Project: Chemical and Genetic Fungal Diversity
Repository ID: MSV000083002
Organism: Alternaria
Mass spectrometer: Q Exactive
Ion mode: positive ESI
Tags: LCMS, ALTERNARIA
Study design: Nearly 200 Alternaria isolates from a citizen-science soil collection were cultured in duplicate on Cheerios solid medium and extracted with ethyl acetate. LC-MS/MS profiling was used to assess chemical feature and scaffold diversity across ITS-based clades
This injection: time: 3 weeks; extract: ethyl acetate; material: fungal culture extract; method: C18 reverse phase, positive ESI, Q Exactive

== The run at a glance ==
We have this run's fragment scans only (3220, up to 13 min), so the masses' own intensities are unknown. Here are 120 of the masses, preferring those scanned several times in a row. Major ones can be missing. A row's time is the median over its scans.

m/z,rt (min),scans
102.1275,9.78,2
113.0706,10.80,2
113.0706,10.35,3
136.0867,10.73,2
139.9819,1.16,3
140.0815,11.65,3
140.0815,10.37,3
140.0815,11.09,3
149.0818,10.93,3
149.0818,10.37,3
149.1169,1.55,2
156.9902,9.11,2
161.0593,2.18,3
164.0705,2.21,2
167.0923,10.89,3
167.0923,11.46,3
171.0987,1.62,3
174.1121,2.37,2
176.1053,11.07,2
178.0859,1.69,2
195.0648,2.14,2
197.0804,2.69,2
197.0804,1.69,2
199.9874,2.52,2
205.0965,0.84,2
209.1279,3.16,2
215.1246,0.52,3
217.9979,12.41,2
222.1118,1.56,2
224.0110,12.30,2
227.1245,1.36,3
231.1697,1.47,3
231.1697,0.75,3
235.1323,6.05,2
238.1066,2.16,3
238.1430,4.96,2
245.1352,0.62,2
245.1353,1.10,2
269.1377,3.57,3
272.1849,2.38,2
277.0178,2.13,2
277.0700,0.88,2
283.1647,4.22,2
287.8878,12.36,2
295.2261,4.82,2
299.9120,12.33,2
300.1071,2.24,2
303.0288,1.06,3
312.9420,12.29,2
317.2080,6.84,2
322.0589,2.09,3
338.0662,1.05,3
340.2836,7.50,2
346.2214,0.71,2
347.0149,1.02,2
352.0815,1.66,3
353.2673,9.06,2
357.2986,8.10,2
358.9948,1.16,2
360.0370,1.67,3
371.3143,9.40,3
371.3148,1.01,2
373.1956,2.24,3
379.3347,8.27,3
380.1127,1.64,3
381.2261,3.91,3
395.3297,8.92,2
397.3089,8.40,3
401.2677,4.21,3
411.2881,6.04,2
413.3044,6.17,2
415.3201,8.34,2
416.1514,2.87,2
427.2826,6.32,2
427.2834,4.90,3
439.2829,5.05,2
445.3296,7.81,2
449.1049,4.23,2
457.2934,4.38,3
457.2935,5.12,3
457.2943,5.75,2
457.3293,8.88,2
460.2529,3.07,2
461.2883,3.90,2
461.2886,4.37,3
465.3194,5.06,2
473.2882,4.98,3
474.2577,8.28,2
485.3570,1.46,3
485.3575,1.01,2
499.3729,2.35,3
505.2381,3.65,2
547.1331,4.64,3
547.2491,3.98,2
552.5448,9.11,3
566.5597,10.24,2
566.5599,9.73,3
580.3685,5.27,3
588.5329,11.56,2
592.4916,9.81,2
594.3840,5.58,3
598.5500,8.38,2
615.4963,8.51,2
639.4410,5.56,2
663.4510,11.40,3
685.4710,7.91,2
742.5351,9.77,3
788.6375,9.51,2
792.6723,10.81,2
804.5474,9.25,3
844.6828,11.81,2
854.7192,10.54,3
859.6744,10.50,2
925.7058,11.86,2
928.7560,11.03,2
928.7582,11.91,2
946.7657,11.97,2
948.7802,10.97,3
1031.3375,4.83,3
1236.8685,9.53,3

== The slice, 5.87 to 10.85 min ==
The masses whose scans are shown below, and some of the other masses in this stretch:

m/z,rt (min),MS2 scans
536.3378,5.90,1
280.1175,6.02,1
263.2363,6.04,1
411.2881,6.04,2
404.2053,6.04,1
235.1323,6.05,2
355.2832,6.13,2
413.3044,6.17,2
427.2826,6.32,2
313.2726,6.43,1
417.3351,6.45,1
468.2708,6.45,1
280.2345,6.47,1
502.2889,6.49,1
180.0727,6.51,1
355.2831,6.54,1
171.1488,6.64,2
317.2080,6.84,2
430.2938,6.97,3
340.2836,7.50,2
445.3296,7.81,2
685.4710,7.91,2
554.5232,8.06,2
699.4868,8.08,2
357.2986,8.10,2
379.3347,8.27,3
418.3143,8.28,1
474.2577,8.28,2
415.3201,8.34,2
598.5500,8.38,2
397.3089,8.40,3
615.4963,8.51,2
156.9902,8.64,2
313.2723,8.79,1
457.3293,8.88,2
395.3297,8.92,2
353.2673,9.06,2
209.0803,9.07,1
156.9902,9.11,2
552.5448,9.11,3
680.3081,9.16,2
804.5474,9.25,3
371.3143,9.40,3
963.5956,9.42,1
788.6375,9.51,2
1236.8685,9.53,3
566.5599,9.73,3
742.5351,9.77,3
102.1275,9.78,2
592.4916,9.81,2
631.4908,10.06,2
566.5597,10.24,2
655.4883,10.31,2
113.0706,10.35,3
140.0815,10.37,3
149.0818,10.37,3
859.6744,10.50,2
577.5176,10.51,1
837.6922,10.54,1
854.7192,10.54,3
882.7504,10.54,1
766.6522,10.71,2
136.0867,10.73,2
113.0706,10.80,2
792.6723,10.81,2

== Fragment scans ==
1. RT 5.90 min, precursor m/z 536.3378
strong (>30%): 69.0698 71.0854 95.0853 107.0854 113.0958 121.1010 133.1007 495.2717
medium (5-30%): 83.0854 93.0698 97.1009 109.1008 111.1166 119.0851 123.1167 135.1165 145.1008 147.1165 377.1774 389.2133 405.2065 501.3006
Neutral losses: H2O + NH3 to 501.3006. Low-mass fragments fit 147.1165 C11H15+, 145.1008 C11H13+, 135.1165 C10H15+, 133.1007 C10H13+, 123.1167 C9H15+, 119.0851 C9H11+, 113.0958 C7H13O+, 111.1166 C8H15+, 109.1008 C8H13+, 107.0854 C8H11+, 97.1009 C7H13+, 95.0853 C7H11+, 93.0698 C7H9+, 83.0854 C6H11+, 71.0854 C5H11+, 69.0698 C5H9+. Candidate ion formulas, none certain: C30H50NO5S+, score 0.16.

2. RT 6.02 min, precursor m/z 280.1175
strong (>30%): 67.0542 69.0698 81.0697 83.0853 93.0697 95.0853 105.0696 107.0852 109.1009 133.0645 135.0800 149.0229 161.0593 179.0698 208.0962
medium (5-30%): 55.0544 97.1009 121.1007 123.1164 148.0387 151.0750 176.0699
Tentative composition C14H18NO5+. (p = 0.64).
Peak formulas, by exact mass:
  55.0544 C4H7+
  67.0542 C5H7+
  69.0698 C5H9+
  81.0697 C6H9+
  83.0853 C6H11+
  93.0697 C7H9+
  95.0853 C7H11+
  97.1009 C7H13+
  105.0696 C8H9+
  107.0852 C8H11+
  109.1009 C8H13+
  123.1164 C9H15+
  133.0645 C9H9O+
  135.0800 C9H11O+
  148.0387 C8H6NO2+
  149.0229 C8H5O3+
  151.0750 C9H11O2+
  161.0593 C10H9O2+
  176.0699 C10H10NO2+
  179.0698 C10H11O3+
  208.0962 C11H14NO3+ loss of C3H4O2
Possible structures for C14H17NO5 [M+H]+ (probability):
  C=C1C(O)C2(C(=O)N1OC)C(=CCC)C=CC(=O)C2O 0.21
  none of these 0.79

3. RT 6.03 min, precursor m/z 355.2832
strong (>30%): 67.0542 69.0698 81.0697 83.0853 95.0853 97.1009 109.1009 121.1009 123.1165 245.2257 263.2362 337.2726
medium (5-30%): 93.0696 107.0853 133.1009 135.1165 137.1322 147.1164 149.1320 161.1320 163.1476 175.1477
The ion is C21H39O4+. (p = 1.00).
Peak formulas, by exact mass:
  67.0542 C5H7+
  69.0698 C5H9+
  81.0697 C6H9+
  83.0853 C6H11+
  93.0696 C7H9+
  95.0853 C7H11+
  97.1009 C7H13+
  107.0853 C8H11+
  109.1009 C8H13+
  123.1165 C9H15+
  133.1009 C10H13+
  135.1165 C10H15+
  137.1322 C10H17+
  147.1164 C11H15+
  149.1320 C11H17+
  161.1320 C12H17+
  163.1476 C12H19+
  175.1477 C13H19+
  245.2257 C18H29+
  263.2362 C18H31O+ loss of C3H8O3
  337.2726 C21H37O3+ loss of H2O

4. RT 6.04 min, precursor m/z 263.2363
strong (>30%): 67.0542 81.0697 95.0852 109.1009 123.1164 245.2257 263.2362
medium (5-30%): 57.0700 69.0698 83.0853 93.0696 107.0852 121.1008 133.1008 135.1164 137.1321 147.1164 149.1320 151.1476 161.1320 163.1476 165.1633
The ion is C18H31O+. (p = 1.00). Class: Fatty Acyls.
Peak formulas, by exact mass:
  57.0700 C4H9+
  67.0542 C5H7+
  69.0698 C5H9+
  81.0697 C6H9+
  83.0853 C6H11+
  93.0696 C7H9+
  95.0852 C7H11+
  107.0852 C8H11+
  109.1009 C8H13+
  123.1164 C9H15+
  133.1008 C10H13+
  135.1164 C10H15+
  137.1321 C10H17+
  147.1164 C11H15+
  149.1320 C11H17+
  151.1476 C11H19+
  161.1320 C12H17+
  163.1476 C12H19+
  165.1633 C12H21+ loss of C6H10O
  245.2257 C18H29+ loss of H2O
  263.2362 precursor

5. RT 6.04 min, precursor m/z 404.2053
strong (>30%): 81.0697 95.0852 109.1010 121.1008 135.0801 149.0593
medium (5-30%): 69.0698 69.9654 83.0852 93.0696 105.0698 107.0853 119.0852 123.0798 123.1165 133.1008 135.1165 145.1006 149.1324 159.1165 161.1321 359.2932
Tentative composition C22H30NO6+. (p = 0.77).
Peak formulas, by exact mass:
  69.0698 C5H9+
  81.0697 C6H9+
  83.0852 C6H11+
  93.0696 C7H9+
  95.0852 C7H11+
  105.0698 C8H9+
  107.0853 C8H11+
  109.1010 C8H13+
  119.0852 C9H11+
  123.0798 C8H11O+
  123.1165 C9H15+
  133.1008 C10H13+
  135.0801 C9H11O+
  135.1165 C10H15+
  145.1006 C11H13+
  149.0593 C9H9O2+
  149.1324 C11H17+
  159.1165 C12H15+
  161.1321 C12H17+

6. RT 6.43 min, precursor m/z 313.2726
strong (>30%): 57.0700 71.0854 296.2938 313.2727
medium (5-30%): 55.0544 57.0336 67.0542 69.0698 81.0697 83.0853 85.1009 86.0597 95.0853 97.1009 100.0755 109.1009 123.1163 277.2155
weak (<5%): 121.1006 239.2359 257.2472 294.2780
The ion is C19H37O3+. (p = 1.00). Class: Glycerolipids.
Peak formulas, by exact mass:
  55.0544 C4H7+
  57.0336 C3H5O+
  57.0700 C4H9+
  67.0542 C5H7+
  69.0698 C5H9+
  71.0854 C5H11+
  81.0697 C6H9+
  83.0853 C6H11+
  85.1009 C6H13+
  95.0853 C7H11+
  97.1009 C7H13+
  109.1009 C8H13+
  123.1163 C9H15+
  239.2359 C16H31O+ loss of C3H6O2
  257.2472 C16H33O2+ loss of C3H4O
  313.2727 precursor

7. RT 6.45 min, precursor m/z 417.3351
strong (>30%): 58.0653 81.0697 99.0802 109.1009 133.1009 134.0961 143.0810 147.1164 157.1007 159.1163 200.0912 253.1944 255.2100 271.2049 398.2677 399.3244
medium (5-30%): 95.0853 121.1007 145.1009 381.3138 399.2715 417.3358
The ion is C27H45O3+. (p = 0.99). Class: Steroids and steroid derivatives.
Peak formulas, by exact mass:
  81.0697 C6H9+
  95.0853 C7H11+
  99.0802 C6H11O+
  109.1009 C8H13+
  133.1009 C10H13+
  145.1009 C11H13+
  147.1164 C11H15+
  157.1007 C12H13+
  159.1163 C12H15+
  255.2100 C19H27+
  271.2049 C19H27O+
  381.3138 C27H41O+ loss of 2 H2O
  399.3244 C27H43O2+ loss of H2O
  417.3358 precursor

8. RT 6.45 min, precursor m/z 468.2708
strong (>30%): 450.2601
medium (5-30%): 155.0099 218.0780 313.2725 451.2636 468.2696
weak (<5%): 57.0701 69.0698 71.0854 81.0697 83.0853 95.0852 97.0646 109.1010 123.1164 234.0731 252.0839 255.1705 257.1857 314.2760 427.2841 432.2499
Likely formula C26H39NO5 ([M+Na]+, ion C26H39NNaO5+). (p = 0.84).
Peak formulas, by exact mass:
  69.0698 C5H9+
  95.0852 C7H11+
  218.0780 C10H13NNaO3+
  234.0731 C10H13NNaO4+
  450.2601 C26H37NNaO4+ loss of H2O
  468.2696 precursor

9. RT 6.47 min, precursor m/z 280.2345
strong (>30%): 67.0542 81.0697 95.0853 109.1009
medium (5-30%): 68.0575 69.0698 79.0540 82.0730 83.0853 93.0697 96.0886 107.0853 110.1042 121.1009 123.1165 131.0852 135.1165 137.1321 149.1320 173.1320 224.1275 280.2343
The ion is C18H31O2+. (p = 0.96) Class: Fatty Acyls. The selected precursor is its M+1 isotope peak.

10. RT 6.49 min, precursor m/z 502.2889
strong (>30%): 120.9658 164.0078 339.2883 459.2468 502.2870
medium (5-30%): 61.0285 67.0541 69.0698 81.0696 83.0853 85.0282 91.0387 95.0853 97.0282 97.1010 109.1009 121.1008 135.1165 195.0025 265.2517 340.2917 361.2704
Likely formula C23H46NO7P ([M+Na]+, ion C23H46NNaO7P+). (p = 0.98). Class: Glycerophospholipids.
Peak formulas, by exact mass:
  61.0285 C2H5O2+
  67.0541 C5H7+
  69.0698 C5H9+
  81.0696 C6H9+
  83.0853 C6H11+
  85.0282 C4H5O2+
  91.0387 C3H7O3+
  95.0853 C7H11+
  97.0282 C5H5O2+
  97.1010 C7H13+
  109.1009 C8H13+
  135.1165 C10H15+
  164.0078 C2H8NNaO4P+
  195.0025 C3H9NaO6P+
  265.2517 C18H33O+
  339.2883 C21H39O3+
  361.2704 C21H38NaO3+
  459.2468 C21H41NaO7P+ loss of C2H5N
  502.2870 precursor

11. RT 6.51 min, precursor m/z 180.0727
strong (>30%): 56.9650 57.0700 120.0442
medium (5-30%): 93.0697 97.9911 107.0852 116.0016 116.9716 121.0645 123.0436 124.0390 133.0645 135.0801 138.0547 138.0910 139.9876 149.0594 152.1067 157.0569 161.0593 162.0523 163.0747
Low-mass fragments fit 107.0852 C8H11+, 57.0700 C4H9+.

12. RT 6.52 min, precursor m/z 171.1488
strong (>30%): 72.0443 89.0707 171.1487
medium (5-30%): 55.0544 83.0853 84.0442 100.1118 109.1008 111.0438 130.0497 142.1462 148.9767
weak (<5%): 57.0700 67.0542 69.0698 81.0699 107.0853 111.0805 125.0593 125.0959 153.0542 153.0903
Likely formula C9H18N2O ([M+H]+, ion C9H19N2O+). This scan alone may not settle the call. (p = 0.81).
Peak formulas, by exact mass:
  55.0544 C4H7+
  57.0700 C4H9+
  67.0542 C5H7+
  69.0698 C5H9+
  72.0443 C3H6NO+ loss of C6H13N
  83.0853 C6H11+ loss of C3H8N2O
  84.0442 C4H6NO+ loss of C5H13N
  89.0707 C3H9N2O+ loss of C6H10
  100.1118 C6H14N+ loss of C3H5NO
  107.0853 C8H11+
  109.1008 C8H13+ loss of CH6N2O
  111.0805 C7H11O+ loss of C2H8N2
  125.0959 C8H13O+ loss of CH6N2
  171.1487 precursor
Possible structures for C9H18N2O [M+H]+ (probability):
  3-Cyclohexyl-1,1-dimethylurea, CN(C)C(=O)NC1CCCCC1 0.19
  1-Cyclohexyl-3-ethylurea, CCNC(=O)NC1CCCCC1 0.04
  none of these 0.77

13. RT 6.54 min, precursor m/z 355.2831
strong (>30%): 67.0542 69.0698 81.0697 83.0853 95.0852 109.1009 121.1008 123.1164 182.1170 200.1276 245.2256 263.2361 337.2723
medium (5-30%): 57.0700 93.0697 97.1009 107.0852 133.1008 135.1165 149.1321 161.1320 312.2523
Likely formula C21H38O4 ([M+H]+, ion C21H39O4+). (p = 0.96).
Peak formulas, by exact mass:
  57.0700 C4H9+
  67.0542 C5H7+
  69.0698 C5H9+
  81.0697 C6H9+
  83.0853 C6H11+
  93.0697 C7H9+
  95.0852 C7H11+
  97.1009 C7H13+
  107.0852 C8H11+
  109.1009 C8H13+
  123.1164 C9H15+
  133.1008 C10H13+
  135.1165 C10H15+
  149.1321 C11H17+
  161.1320 C12H17+
  245.2256 C18H29+
  263.2361 C18H31O+ loss of C3H8O3
  337.2723 C21H37O3+ loss of H2O

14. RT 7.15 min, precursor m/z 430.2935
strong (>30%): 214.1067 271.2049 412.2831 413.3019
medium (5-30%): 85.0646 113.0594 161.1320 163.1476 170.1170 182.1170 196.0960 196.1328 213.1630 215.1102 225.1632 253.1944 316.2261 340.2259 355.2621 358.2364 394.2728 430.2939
[M+H]+ of C26H39NO4; best candidate, uncertain: CCC(C)c1c(O)c(C(=O)C2C3C(C)CC(C)CC3C=CC2C2(C)OC2C)c(O)n1C. (p = 0.55).
Peak formulas, by exact mass:
  85.0646 C5H9O+
  113.0594 C6H9O2+
  161.1320 C12H17+
  163.1476 C12H19+
  170.1170 C9H16NO2+
  182.1170 C10H16NO2+
  196.0960 C10H14NO3+
  196.1328 C11H18NO2+
  213.1630 C16H21+
  214.1067 C10H16NO4+
  225.1632 C17H21+
  253.1944 C19H25+
  271.2049 C19H27O+
  316.2261 C20H30NO2+
  340.2259 C22H30NO2+ loss of C4H10O2
  355.2621 C24H35O2+ loss of C2H5NO2
  358.2364 C22H32NO3+ loss of C4H8O
  394.2728 C26H36NO2+ loss of 2 H2O
  412.2831 C26H38NO3+ loss of H2O
  430.2939 precursor
Possible structures for C26H39NO4 [M+H]+ (probability):
  CCC(C)c1c(O)c(C(=O)C2C3C(C)CC(C)CC3C=CC2C2(C)OC2C)c(O)n1C 0.55
  C=C(C(C)O)C1C=CC2CC(C)CC(C)C2C1C(O)=C1C(=O)C(C(C)CC)N(C)C1=O 0.06
  CC1=CC2CC(C)CC(C)C2C(C(=O)C2=C(O)C(C(C)C)N(C)C2=O)C1C1(C)OC1C 0.05
  CC(C)CC1C(=O)C(=C(O)C2C3C(C)CC(C)CC3C=CC2C2(C)OC2C)C(=O)N1C 0.03
  none of these 0.31

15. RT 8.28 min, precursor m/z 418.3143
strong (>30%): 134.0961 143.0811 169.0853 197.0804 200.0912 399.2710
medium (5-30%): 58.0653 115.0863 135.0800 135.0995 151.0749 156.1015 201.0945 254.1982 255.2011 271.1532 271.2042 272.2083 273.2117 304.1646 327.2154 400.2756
Low-mass fragments fit 156.1015 C8H14NO2+, 143.0811 C6H11N2O2+, 135.0800 C9H11O+, 134.0961 C9H12N+, 115.0863 C5H11N2O+, 58.0653 C3H8N+.

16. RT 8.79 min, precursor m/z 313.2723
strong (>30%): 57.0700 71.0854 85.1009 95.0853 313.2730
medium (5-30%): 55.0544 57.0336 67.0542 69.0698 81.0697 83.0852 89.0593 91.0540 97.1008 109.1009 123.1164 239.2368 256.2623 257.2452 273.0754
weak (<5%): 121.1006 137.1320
The ion is C19H37O3+. (p = 1.00). Class: Glycerolipids.
Peak formulas, by exact mass:
  55.0544 C4H7+
  57.0336 C3H5O+
  57.0700 C4H9+
  67.0542 C5H7+
  69.0698 C5H9+
  71.0854 C5H11+
  81.0697 C6H9+
  83.0852 C6H11+
  85.1009 C6H13+
  91.0540 C7H7+
  95.0853 C7H11+
  97.1008 C7H13+
  109.1009 C8H13+
  123.1164 C9H15+
  137.1320 C10H17+
  239.2368 C16H31O+ loss of C3H6O2
  313.2730 precursor

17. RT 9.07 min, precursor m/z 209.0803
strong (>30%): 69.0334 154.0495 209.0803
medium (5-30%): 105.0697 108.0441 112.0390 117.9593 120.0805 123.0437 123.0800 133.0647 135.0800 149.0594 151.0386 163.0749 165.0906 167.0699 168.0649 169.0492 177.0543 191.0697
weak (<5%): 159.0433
Neutral losses: H2O to 191.0697, C2H2O to 167.0699, CH2O2 to 163.0749, C2H4O2 to 149.0594. Low-mass fragments fit 169.0492 C8H9O4+, 168.0649 C8H10NO3+, 167.0699 C9H11O3+, 154.0495 C7H8NO3+, 135.0800 C9H11O+, 123.0800 C8H11O+, 123.0437 C7H7O2+, 105.0697 C8H9+, 69.0334 C4H5O+.

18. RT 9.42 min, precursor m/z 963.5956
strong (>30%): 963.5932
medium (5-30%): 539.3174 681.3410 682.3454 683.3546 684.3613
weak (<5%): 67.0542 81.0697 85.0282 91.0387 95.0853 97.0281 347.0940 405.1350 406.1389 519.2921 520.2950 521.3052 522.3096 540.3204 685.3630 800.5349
Low-mass fragments fit 97.0281 C5H5O2+, 95.0853 C7H11+, 91.0387 C3H7O3+, 85.0282 C4H5O2+, 81.0697 C6H9+, 67.0542 C5H7+.

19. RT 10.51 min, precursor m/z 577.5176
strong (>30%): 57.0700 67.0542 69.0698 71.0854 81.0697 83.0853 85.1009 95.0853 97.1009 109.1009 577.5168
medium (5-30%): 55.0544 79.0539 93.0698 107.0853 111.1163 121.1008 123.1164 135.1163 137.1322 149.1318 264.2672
The ion is C37H69O4+. (p = 1.00). Class: Glycerolipids.
Peak formulas, by exact mass:
  55.0544 C4H7+
  57.0700 C4H9+
  67.0542 C5H7+
  69.0698 C5H9+
  71.0854 C5H11+
  79.0539 C6H7+
  81.0697 C6H9+
  83.0853 C6H11+
  85.1009 C6H13+
  93.0698 C7H9+
  95.0853 C7H11+
  97.1009 C7H13+
  107.0853 C8H11+
  109.1009 C8H13+
  111.1163 C8H15+
  123.1164 C9H15+
  135.1163 C10H15+
  137.1322 C10H17+
  149.1318 C11H17+
  577.5168 precursor

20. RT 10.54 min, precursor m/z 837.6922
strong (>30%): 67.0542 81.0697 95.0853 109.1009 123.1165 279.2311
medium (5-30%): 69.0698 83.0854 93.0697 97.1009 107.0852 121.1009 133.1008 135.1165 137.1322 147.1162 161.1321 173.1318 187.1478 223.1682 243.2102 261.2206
Low-mass fragments fit 173.1318 C13H17+, 161.1321 C12H17+, 147.1162 C11H15+, 137.1322 C10H17+, 135.1165 C10H15+, 133.1008 C10H13+, 123.1165 C9H15+, 109.1009 C8H13+, 107.0852 C8H11+, 97.1009 C7H13+, 95.0853 C7H11+, 93.0697 C7H9+, 83.0854 C6H11+, 81.0697 C6H9+, 69.0698 C5H9+, 67.0542 C5H7+.

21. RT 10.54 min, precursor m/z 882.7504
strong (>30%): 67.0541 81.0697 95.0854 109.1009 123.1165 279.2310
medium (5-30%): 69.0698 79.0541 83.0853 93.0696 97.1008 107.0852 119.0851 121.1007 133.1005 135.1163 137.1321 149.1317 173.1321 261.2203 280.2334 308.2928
Likely formula C56H96O6 ([M+NH4]+, ion C56H100NO6+). (p = 0.84).
Peak formulas, by exact mass:
  67.0541 C5H7+
  69.0698 C5H9+
  79.0541 C6H7+
  81.0697 C6H9+
  83.0853 C6H11+
  93.0696 C7H9+
  95.0854 C7H11+
  97.1008 C7H13+
  107.0852 C8H11+
  109.1009 C8H13+
  119.0851 C9H11+
  123.1165 C9H15+
  133.1005 C10H13+
  135.1163 C10H15+
  137.1321 C10H17+
  149.1317 C11H17+
  173.1321 C13H17+
  261.2203 C18H29O+
  279.2310 C18H31O2+

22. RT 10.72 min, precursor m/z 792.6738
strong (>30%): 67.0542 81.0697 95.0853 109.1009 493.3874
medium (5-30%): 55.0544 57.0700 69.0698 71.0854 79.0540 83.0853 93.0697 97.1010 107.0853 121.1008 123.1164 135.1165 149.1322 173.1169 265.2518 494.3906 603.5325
Low-mass fragments fit 173.1169 C9H17O3+, 149.1322 C11H17+, 135.1165 C10H15+, 123.1164 C9H15+, 109.1009 C8H13+, 107.0853 C8H11+, 97.1010 C7H13+, 95.0853 C7H11+, 93.0697 C7H9+, 83.0853 C6H11+, 81.0697 C6H9+, 79.0540 C6H7+, 71.0854 C5H11+, 69.0698 C5H9+, 67.0542 C5H7+, 57.0700 C4H9+, 55.0544 C4H7+.

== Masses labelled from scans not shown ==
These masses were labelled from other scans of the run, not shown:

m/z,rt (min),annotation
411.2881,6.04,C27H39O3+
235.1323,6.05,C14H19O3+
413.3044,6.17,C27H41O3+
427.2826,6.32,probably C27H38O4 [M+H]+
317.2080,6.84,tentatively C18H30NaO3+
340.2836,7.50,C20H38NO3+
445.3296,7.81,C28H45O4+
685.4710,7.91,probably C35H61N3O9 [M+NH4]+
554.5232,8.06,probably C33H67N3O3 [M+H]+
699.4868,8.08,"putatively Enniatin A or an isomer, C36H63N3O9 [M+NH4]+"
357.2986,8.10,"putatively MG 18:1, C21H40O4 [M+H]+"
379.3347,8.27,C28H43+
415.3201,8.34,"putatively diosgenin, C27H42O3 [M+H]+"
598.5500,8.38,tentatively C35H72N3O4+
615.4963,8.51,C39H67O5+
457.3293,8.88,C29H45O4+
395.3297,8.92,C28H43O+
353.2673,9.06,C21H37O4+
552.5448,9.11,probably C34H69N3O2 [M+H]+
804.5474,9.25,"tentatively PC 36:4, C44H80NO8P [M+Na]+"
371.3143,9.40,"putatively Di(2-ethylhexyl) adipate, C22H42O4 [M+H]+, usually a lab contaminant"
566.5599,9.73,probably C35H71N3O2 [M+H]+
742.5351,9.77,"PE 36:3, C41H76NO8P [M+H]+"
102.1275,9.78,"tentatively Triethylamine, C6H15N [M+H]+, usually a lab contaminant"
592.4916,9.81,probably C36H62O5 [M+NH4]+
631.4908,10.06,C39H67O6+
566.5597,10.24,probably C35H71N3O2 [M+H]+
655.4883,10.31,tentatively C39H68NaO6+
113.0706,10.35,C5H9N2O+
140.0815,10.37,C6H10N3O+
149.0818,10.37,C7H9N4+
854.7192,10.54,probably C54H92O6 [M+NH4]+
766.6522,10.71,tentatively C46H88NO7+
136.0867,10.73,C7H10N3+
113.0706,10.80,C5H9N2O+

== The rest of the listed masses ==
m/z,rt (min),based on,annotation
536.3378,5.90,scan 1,unlabelled
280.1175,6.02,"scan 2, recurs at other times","tentatively C14H18NO5+ (perhaps background, or a peak's tail)"
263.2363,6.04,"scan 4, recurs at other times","C18H31O+ (perhaps background, or a peak's tail)"
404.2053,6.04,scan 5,tentatively C22H30NO6+
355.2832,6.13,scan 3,C21H39O4+
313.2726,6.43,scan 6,C19H37O3+
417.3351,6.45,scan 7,C27H45O3+
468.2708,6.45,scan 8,probably C26H39NO5 [M+Na]+
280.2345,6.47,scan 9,perhaps an isotope peak of C18H31O2+
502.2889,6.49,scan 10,probably C23H46NO7P [M+Na]+
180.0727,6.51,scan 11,unlabelled
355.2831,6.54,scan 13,probably C21H38O4 [M+H]+
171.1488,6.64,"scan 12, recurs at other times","probably C9H18N2O [M+H]+ (perhaps background, or a peak's tail)"
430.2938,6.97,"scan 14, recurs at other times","tentatively CCC(C)c1c(O)c(C(=O)C2C3C(C)CC(C)CC3C=CC2C2(C)OC2C)c(O)n1C, C26H39NO4 [M+H]+ (perhaps background, or a peak's tail)"
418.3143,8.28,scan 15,unlabelled
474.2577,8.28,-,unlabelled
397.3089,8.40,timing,probably [M+H-H2O]+ of the molecule that gives 415.3201 (putatively diosgenin)
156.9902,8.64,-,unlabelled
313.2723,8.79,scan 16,C19H37O3+
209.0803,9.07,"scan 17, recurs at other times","unlabelled (perhaps background, or a peak's tail)"
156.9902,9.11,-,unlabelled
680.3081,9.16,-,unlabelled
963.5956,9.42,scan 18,unlabelled
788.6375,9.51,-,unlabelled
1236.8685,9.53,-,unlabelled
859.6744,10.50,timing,probably [M+Na]+ of the molecule that gives 854.7192 (C54H92O6)
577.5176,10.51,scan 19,C37H69O4+
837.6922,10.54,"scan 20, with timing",probably [M+H]+ of the molecule that gives 854.7192 (C54H92O6)
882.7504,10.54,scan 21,probably C56H96O6 [M+NH4]+
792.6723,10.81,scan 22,unlabelled

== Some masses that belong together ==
- At 8.34 min, 2 masses probably come from one molecule, putatively diosgenin (C27H42O3): 415.3201 [M+H]+ and 397.3089 [M+H-H2O]+.
- At 10.54 min, 3 masses probably come from one molecule, C54H92O6: 854.7192 [M+NH4]+, 837.6922 [M+H]+ and 859.6744 [M+Na]+.